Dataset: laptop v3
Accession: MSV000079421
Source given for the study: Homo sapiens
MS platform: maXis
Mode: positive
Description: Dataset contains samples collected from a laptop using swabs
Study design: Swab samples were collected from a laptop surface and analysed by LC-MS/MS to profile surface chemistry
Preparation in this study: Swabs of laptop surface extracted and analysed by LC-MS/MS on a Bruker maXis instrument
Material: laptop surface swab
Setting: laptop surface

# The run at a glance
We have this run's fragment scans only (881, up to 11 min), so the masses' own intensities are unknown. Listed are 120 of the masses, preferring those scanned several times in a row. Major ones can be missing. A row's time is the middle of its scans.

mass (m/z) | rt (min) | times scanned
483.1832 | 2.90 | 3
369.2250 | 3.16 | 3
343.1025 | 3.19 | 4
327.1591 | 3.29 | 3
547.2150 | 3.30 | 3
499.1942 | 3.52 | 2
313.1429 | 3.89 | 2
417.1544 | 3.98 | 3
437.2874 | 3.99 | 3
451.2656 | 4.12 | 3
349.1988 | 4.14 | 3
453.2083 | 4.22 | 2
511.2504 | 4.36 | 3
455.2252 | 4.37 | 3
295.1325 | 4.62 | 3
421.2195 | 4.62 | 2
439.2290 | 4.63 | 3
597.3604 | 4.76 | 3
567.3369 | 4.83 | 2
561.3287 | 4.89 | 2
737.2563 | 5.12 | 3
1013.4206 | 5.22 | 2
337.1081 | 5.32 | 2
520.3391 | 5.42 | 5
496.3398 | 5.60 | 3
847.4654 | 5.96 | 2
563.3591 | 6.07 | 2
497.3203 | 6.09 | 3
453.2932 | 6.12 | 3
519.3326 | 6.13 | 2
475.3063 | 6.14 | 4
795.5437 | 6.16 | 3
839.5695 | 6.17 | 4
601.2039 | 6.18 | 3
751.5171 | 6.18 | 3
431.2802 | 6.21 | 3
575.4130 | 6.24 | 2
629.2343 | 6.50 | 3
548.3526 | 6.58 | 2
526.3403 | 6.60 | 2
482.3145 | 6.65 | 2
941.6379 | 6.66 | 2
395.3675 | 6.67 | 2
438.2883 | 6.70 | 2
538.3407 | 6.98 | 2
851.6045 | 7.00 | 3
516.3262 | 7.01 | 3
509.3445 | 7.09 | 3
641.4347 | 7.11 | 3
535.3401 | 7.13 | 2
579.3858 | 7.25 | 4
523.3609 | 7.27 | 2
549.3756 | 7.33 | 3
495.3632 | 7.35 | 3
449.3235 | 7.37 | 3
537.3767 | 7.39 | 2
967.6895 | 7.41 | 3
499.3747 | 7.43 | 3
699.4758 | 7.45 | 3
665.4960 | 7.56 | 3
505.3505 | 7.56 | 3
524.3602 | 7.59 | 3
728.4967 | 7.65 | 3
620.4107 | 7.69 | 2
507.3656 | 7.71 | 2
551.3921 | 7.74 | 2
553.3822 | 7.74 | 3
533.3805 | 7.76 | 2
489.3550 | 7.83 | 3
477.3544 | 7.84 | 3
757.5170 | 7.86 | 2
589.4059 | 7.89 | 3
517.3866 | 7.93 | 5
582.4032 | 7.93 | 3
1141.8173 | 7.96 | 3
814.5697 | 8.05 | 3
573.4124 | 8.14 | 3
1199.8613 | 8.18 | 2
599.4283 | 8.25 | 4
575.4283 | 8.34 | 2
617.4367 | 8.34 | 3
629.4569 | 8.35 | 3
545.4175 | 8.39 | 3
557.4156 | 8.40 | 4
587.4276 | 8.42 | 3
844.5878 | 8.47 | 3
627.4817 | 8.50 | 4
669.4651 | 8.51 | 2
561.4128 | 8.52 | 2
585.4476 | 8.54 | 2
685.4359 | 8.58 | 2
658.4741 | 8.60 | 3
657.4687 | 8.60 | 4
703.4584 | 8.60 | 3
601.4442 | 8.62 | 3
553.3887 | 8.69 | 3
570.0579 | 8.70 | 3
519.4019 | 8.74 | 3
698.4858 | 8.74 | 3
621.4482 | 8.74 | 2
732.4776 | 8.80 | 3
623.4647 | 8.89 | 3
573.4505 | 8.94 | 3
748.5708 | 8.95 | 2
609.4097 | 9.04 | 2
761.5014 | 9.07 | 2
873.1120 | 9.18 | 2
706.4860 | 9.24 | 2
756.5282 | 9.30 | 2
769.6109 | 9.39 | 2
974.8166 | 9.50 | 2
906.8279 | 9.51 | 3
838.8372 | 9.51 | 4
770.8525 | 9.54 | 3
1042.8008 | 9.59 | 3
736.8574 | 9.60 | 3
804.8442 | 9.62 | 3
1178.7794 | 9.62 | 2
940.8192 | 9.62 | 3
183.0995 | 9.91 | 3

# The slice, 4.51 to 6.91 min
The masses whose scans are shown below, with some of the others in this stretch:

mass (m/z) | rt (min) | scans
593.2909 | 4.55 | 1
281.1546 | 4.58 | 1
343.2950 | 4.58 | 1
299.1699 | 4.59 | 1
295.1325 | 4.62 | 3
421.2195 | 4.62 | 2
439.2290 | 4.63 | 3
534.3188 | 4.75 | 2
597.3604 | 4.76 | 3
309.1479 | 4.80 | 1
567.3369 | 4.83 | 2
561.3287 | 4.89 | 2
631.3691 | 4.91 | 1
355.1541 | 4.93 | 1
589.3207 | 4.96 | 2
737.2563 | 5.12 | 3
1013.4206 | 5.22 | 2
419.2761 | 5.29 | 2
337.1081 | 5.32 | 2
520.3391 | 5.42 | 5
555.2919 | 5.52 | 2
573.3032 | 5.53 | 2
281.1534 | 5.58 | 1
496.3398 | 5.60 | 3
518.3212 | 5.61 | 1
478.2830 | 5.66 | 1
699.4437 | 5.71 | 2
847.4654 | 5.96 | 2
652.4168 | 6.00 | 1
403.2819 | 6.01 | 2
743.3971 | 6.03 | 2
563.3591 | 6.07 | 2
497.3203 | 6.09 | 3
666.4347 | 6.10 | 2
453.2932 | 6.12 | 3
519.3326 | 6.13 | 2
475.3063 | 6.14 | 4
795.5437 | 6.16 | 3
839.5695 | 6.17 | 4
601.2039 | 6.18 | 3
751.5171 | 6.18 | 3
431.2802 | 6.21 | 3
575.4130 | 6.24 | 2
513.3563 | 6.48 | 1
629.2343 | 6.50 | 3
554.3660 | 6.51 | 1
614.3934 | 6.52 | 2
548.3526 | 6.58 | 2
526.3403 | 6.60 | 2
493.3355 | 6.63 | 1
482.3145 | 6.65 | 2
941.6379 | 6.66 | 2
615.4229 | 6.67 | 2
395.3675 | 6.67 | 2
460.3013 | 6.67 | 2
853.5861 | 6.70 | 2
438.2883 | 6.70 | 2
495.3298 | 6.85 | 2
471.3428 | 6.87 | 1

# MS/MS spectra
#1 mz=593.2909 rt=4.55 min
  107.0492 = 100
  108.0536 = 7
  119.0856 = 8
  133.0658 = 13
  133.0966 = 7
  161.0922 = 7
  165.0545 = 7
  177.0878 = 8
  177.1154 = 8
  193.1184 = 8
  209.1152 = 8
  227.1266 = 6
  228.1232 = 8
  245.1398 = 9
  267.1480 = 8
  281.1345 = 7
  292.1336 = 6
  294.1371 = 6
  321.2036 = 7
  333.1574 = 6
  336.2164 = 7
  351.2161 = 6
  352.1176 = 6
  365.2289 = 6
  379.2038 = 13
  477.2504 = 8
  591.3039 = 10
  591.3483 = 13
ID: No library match. Formula: undetermined. By mass alone: 133.0966 C5H13N2O2+, 119.0856 C9H11+.

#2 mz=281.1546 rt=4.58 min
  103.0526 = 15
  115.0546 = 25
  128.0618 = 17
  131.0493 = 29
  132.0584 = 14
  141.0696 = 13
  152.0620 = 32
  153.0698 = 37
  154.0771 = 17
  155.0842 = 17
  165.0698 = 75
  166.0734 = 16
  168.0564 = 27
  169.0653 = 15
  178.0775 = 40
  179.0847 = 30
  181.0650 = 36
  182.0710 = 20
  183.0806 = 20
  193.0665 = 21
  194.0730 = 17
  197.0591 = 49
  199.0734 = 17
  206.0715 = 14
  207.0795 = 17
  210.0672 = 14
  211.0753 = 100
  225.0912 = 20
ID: C19H21O2+; most likely C19H20O2 as [M+H]+. No structure assigned.
Peak formulas, by exact mass:
225.0912: C15H13O2+ (loss of C4H8)
211.0753: C14H11O2+ (loss of C5H10)
210.0672: C14H10O2+•
207.0795: C15H11O+ (loss of C4H10O)
206.0715: C15H10O+•
197.0591: C13H9O2+ (loss of C6H12)
194.0730: C14H10O+•
183.0806: C13H11O+ (loss of C6H10O)
181.0650: C13H9O+ (loss of C6H12O)
179.0847: C14H11+ (loss of C5H10O2)
178.0775: C14H10+•
169.0653: C12H9O+ (loss of C7H12O)
168.0564: C12H8O+•
165.0698: C13H9+ (loss of C6H12O2)
154.0771: C12H10+•
153.0698: C12H9+ (loss of C7H12O2)
152.0620: C12H8+•
141.0696: C11H9+ (loss of C8H12O2)
131.0493: C9H7O+ (loss of C10H14O)
128.0618: C10H8+•
115.0546: C9H7+ (loss of C10H14O2)
Chance of each structure for C19H20O2 [M+H]+:
Oc1ccc2cc1Oc1ccc(cc1)CCCC=CCC2: 0.15
4-O-Methylhonokiol, C=CCc1ccc(O)c(-c2ccc(OC)c(CC=C)c2)c1: 0.03
none of these: 0.82

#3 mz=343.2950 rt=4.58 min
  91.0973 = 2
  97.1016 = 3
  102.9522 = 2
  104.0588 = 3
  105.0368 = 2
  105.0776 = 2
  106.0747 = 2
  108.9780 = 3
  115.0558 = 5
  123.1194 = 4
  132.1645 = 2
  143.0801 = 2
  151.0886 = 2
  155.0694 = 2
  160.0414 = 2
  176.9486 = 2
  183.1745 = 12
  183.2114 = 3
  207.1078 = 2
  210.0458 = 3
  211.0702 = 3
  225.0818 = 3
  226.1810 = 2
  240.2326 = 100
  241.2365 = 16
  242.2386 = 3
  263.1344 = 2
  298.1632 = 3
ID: The ion is C19H39N2O3+.
Peak formulas, by exact mass:
240.2326: C15H30NO+ (loss of C4H9NO2)
183.1745: C12H23O+ (loss of C7H16N2O2)

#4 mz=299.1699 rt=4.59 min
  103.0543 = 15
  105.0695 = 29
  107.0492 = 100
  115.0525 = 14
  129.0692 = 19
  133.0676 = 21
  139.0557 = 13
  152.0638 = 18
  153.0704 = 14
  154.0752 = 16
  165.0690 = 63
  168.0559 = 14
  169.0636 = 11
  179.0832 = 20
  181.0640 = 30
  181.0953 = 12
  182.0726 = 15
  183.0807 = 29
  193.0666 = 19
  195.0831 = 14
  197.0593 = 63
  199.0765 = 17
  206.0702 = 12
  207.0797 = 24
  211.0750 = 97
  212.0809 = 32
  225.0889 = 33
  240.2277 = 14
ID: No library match. Formula: undetermined.

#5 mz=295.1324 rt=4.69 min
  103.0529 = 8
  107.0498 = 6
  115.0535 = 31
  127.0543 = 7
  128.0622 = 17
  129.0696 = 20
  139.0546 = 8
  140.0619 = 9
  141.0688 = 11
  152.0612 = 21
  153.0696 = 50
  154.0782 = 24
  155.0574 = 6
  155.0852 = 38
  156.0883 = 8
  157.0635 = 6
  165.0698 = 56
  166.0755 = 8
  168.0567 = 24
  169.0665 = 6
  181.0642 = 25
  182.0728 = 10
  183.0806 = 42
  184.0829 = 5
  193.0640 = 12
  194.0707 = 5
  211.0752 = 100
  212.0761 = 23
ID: The ion is C19H19O3+.
Peak formulas, by exact mass:
211.0752: C14H11O2+ (loss of C5H8O)
193.0640: C14H9O+ (loss of C5H10O2)
183.0806: C13H11O+ (loss of C6H8O2)
182.0728: C13H10O+•
181.0642: C13H9O+ (loss of C6H10O2)
168.0567: C12H8O+•
165.0698: C13H9+ (loss of C6H10O3)
155.0852: C12H11+ (loss of C7H8O3)
154.0782: C12H10+•
153.0696: C12H9+ (loss of C7H10O3)
152.0612: C12H8+•
141.0688: C11H9+ (loss of C8H10O3)
139.0546: C11H7+ (loss of C8H12O3)
129.0696: C10H9+ (loss of C9H10O3)
128.0622: C10H8+•
127.0543: C10H7+ (loss of C9H12O3)
115.0535: C9H7+ (loss of C10H12O3)
107.0498: C7H7O+ (loss of C12H12O2)

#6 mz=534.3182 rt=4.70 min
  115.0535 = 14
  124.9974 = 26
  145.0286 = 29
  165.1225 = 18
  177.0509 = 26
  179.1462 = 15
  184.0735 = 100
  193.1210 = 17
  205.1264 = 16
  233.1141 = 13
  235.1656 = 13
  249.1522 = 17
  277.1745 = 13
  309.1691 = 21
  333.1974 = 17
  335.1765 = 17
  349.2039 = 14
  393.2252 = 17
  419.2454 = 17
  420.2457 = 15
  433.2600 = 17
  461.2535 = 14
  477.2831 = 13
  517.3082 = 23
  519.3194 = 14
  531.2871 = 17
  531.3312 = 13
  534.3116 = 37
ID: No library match. Formula: undetermined. By mass alone: 165.1225 C6H17N2O3+, 115.0535 C9H7+.

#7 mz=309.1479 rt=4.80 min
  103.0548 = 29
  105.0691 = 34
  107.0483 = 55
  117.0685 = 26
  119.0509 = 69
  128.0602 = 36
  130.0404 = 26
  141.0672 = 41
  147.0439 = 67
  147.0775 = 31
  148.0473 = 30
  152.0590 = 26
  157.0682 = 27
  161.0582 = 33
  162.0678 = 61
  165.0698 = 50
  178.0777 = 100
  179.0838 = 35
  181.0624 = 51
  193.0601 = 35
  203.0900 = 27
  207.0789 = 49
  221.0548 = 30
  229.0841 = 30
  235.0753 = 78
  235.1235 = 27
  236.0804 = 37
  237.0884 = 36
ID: The ion is C20H21O3+. This scan alone may not settle the call.

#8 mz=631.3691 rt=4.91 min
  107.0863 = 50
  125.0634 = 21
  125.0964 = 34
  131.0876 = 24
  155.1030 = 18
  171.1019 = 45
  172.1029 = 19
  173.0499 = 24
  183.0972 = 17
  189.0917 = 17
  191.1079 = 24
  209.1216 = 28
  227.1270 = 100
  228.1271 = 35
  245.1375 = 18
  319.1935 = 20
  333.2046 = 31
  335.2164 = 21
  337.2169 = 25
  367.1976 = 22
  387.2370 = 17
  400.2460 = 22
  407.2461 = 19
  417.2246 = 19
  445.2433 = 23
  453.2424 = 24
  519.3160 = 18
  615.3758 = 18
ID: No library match. Formula: undetermined. By mass alone: 171.1019 C9H15O3+, 125.0964 C8H13O+, 107.0863 C8H11+.

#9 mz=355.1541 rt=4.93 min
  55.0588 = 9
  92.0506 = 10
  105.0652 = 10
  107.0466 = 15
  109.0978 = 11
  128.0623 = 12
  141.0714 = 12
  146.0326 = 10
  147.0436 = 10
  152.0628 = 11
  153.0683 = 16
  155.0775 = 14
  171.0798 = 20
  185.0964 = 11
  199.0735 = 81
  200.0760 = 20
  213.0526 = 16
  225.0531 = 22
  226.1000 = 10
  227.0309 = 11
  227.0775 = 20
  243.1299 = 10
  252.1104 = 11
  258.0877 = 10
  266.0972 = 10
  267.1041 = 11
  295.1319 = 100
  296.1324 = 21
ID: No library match. Formula: undetermined. Neutral losses: C2H4O2 to 295.1319. By mass alone: 105.0652 C3H9N2O2+.

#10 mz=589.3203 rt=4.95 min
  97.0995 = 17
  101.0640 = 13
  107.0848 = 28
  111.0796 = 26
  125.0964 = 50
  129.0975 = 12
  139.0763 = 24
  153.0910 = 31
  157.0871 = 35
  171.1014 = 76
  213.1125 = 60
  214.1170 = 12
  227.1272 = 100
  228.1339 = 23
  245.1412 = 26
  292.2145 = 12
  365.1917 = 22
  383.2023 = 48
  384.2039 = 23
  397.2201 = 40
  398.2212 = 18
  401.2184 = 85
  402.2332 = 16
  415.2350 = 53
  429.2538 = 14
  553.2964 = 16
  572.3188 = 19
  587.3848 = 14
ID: Best ion formula, uncertain: C29H49O12+.
Peak formulas, by exact mass:
572.3188: C29H48O11+•
415.2350: C21H35O8+ (loss of C8H14O4)
401.2184: C20H33O8+ (loss of C9H16O4)
397.2201: C21H33O7+ (loss of C8H16O5)
227.1272: C12H19O4+
213.1125: C11H17O4+
171.1014: C9H15O3+
153.0910: C9H13O2+
139.0763: C8H11O2+
125.0964: C8H13O+
111.0796: C7H11O+
107.0848: C8H11+

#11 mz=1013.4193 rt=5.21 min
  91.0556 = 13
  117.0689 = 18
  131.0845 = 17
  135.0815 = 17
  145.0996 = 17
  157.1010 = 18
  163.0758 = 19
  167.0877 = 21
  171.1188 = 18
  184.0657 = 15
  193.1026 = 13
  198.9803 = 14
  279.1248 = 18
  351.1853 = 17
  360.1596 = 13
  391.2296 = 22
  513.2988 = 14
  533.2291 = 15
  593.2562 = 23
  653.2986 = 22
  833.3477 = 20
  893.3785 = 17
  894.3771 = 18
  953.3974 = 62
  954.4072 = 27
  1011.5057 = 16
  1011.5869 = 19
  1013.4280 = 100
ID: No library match. Formula: undetermined. Neutral losses: C2H4O2 to 953.3974. By mass alone: 157.1010 C12H13+.

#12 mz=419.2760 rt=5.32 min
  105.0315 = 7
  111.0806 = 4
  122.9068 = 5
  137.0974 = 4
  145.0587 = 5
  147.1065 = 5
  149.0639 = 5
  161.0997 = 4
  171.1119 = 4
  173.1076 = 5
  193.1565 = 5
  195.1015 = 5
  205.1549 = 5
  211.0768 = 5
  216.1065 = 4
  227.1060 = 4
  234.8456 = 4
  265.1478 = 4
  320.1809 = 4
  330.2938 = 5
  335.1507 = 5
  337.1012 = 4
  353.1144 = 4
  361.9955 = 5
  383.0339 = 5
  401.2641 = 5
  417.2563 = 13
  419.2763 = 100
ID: Best ion formula, uncertain: C25H39O5+. This scan alone may not settle the call.

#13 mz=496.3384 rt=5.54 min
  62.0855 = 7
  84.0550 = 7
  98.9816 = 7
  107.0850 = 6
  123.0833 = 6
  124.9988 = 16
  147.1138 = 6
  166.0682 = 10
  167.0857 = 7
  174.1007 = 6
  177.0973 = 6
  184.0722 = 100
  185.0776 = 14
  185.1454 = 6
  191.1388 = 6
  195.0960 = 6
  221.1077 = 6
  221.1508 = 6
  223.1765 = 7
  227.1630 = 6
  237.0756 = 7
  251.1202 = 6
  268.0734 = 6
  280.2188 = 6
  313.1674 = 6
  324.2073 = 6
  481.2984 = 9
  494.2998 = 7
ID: The ion is C24H51NO7P+.
Peak formulas, by exact mass:
227.1630: C13H23O3+
184.0722: C5H15NO4P+
167.0857: C13H11+
124.9988: C2H6O4P+
107.0850: C8H11+

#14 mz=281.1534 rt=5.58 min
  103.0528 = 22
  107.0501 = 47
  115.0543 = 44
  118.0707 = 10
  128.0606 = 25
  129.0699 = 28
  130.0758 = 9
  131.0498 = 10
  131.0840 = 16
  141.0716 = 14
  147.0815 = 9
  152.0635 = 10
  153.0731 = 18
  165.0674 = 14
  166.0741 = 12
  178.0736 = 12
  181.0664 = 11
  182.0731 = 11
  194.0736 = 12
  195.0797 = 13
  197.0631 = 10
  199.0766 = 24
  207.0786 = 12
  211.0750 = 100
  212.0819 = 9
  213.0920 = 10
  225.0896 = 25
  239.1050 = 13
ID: Best ion formula, uncertain: C19H21O2+. This scan alone may not settle the call.
Peak formulas, by exact mass:
239.1050: C16H15O2+ (loss of C3H6)
225.0896: C15H13O2+ (loss of C4H8)
213.0920: C14H13O2+ (loss of C5H8)
211.0750: C14H11O2+ (loss of C5H10)
195.0797: C14H11O+ (loss of C5H10O)
194.0736: C14H10O+•
182.0731: C13H10O+•
131.0498: C9H7O+ (loss of C10H14O)
129.0699: C10H9+ (loss of C9H12O2)
115.0543: C9H7+ (loss of C10H14O2)
107.0501: C7H7O+ (loss of C12H14O)
Chance of each structure for C19H20O2 [M+H]+:
4-O-Methylhonokiol, C=CCc1ccc(O)c(-c2ccc(OC)c(CC=C)c2)c1: 0.26
2-(4-methoxy-3-prop-2-enylphenyl)-6-prop-2-enylphenol, C=CCc1cc(-c2cccc(CC=C)c2O)ccc1OC: 0.04
4-(4-methoxyphenyl)-2,6-bis(prop-2-enyl)phenol, C=CCc1cc(-c2ccc(OC)cc2)cc(CC=C)c1O: 0.03
none of these: 0.67

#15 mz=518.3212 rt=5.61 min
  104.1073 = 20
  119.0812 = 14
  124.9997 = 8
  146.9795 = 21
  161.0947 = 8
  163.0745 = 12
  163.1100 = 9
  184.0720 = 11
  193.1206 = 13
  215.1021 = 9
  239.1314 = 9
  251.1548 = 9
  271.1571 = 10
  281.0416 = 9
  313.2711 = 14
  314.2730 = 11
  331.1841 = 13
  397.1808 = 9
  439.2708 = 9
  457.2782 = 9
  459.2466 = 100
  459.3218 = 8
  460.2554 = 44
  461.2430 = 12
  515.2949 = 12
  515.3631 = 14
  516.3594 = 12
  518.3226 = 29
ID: Lipid LPC 16:0 (C24H50NO7P, [M+Na]+); chains and positions are not fixed.
Peak formulas, by exact mass:
518.3226: C24H50NNaO7P+ (precursor)
459.3218: C23H49NaO5P+ (loss of CHNO2)
459.2466: C21H41NaO7P+ (loss of C3H9N)
193.1206: C10H18NaO2+
163.1100: C9H16NaO+
163.0745: C10H11O2+
104.1073: C5H14NO+

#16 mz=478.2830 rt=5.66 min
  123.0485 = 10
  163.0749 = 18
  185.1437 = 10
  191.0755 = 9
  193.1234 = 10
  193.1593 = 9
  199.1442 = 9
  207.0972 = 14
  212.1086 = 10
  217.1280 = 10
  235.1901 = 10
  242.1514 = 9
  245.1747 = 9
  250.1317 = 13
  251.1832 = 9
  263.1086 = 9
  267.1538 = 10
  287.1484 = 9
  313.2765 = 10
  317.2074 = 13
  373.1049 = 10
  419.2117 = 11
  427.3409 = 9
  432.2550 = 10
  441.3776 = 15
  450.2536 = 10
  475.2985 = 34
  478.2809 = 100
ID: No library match. Formula: undetermined. Neutral losses: C2H4 to 450.2536.

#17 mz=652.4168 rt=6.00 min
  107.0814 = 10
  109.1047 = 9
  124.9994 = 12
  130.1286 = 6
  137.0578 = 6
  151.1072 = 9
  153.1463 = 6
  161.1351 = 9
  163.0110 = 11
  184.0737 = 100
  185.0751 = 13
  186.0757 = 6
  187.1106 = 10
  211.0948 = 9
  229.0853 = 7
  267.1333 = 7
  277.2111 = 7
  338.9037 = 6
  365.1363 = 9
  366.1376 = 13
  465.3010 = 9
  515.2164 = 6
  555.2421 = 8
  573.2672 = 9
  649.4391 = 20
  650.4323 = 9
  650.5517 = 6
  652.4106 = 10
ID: Best ion formula, uncertain: C32H63NO10P+. Likely class: Glycerophospholipids.
Peak formulas, by exact mass:
652.4106: C32H63NO10P+ (precursor)
365.1363: C15H26O8P+
229.0853: C14H13O3+
187.1106: C13H15O+
184.0737: C5H15NO4P+
124.9994: C2H6O4P+

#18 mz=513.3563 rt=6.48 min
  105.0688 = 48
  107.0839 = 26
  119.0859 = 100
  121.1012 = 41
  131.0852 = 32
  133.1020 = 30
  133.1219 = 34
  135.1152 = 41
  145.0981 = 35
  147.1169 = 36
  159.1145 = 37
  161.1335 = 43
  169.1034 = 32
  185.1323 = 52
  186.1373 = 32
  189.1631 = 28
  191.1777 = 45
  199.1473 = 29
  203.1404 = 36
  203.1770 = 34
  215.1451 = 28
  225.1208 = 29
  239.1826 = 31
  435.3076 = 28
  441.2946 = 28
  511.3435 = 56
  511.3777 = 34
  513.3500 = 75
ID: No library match. Formula: undetermined. Neutral losses: C6H6 to 435.3076. By mass alone: 147.1169 C11H15+, 133.1219 C7H17O2+, 133.1020 C10H13+, 131.0852 C10H11+, 121.1012 C9H13+, 119.0859 C9H11+.

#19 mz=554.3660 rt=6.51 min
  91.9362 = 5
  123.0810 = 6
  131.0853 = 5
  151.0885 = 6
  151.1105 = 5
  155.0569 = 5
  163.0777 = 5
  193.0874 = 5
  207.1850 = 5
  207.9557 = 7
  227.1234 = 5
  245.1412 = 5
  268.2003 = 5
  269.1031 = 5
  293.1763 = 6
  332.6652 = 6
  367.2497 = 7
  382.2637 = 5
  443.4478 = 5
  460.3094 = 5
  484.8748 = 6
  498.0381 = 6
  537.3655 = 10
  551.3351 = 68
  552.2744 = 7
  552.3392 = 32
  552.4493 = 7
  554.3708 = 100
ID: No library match. Formula: undetermined. By mass alone: 131.0853 C10H11+, 123.0810 C8H11O+.

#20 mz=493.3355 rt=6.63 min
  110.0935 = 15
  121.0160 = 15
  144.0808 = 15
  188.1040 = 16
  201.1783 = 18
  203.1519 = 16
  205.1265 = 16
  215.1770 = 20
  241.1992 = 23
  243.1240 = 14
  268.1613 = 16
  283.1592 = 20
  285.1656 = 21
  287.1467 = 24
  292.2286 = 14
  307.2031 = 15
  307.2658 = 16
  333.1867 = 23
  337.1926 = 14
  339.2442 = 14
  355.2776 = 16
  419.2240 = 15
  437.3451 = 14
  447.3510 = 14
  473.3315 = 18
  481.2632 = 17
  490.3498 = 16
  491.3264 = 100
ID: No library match. Formula: undetermined. By mass alone: 144.0808 C10H10N+.

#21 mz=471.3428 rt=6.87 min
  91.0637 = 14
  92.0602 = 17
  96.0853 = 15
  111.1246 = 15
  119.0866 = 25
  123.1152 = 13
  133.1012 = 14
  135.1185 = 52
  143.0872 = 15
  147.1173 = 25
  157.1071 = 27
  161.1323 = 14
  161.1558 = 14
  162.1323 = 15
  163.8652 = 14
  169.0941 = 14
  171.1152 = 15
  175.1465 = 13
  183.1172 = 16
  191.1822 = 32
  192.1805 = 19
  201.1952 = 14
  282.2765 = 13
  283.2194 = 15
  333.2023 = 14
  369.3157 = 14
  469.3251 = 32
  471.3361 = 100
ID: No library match. Formula: undetermined. By mass alone: 161.1323 C12H17+, 147.1173 C11H15+, 133.1012 C10H13+.

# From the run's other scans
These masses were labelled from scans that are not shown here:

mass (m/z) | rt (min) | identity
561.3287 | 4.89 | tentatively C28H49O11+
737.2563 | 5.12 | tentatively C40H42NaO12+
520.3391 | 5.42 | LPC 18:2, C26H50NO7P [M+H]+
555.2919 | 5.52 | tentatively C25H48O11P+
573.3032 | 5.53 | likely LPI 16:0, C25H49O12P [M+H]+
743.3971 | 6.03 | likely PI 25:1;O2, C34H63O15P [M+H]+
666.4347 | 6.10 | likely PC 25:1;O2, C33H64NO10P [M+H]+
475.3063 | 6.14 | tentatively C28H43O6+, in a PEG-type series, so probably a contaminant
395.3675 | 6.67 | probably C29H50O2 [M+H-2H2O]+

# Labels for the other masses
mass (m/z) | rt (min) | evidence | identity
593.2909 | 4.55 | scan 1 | unassigned
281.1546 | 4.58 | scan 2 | probably C19H20O2 [M+H]+
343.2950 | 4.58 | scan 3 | C19H39N2O3+
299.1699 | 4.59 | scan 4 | unassigned
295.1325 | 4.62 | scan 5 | C19H19O3+
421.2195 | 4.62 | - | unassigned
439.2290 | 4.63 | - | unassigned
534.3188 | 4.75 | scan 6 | unassigned
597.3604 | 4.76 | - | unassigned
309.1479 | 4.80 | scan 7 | probably C20H21O3+
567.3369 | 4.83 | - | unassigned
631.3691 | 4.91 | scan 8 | unassigned
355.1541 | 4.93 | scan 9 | unassigned
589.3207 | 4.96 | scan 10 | tentatively C29H49O12+
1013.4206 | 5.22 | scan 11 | unassigned
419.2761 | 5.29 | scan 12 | tentatively C25H39O5+
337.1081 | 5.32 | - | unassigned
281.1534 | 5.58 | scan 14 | tentatively C19H21O2+
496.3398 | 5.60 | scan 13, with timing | probably [M+H]+ of the molecule that gives 518.3212 (LPC 16:0)
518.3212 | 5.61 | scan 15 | LPC 16:0, C24H50NO7P [M+Na]+
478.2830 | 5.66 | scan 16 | unassigned
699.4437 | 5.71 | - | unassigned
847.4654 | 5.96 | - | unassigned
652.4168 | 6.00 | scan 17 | tentatively C32H63NO10P+
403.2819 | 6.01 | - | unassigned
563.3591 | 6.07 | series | probably a PEG-type polymer or detergent, in a series with steps of C2H4O
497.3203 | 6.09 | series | probably a PEG-type polymer or detergent, in a series with steps of C2H4O
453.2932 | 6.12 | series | probably a PEG-type polymer or detergent, in a series with steps of C2H4O
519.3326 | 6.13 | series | probably a PEG-type polymer or detergent, in a series with steps of C2H4O
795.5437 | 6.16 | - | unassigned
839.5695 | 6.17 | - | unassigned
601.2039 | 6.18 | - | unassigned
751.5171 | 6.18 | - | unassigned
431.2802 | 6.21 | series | probably a PEG-type polymer or detergent, in a series with steps of C2H4O
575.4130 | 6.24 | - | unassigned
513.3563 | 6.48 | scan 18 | unassigned
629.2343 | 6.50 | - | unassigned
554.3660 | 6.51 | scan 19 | unassigned
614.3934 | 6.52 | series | probably a PEG-type polymer or detergent, in a series with steps of C2H4O
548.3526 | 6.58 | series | probably a PEG-type polymer or detergent, in a series with steps of C2H4O
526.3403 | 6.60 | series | probably a PEG-type polymer or detergent, in a series with steps of C2H4O
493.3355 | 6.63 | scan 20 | unassigned
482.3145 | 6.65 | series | probably a PEG-type polymer or detergent, in a series with steps of C2H4O
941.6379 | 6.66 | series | probably a PEG-type polymer or detergent, in a series with steps of C2H4O
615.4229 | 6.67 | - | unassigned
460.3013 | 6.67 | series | probably a PEG-type polymer or detergent, in a series with steps of C2H4O
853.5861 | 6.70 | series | probably a PEG-type polymer or detergent, in a series with steps of C2H4O
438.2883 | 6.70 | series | probably a PEG-type polymer or detergent, in a series with steps of C2H4O
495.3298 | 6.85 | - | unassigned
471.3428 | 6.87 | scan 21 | unassigned

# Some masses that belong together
- At 5.61 min, 2 masses probably come from one molecule, LPC 16:0 (C24H50NO7P): 518.3212 [M+Na]+ and 496.3398 [M+H]+.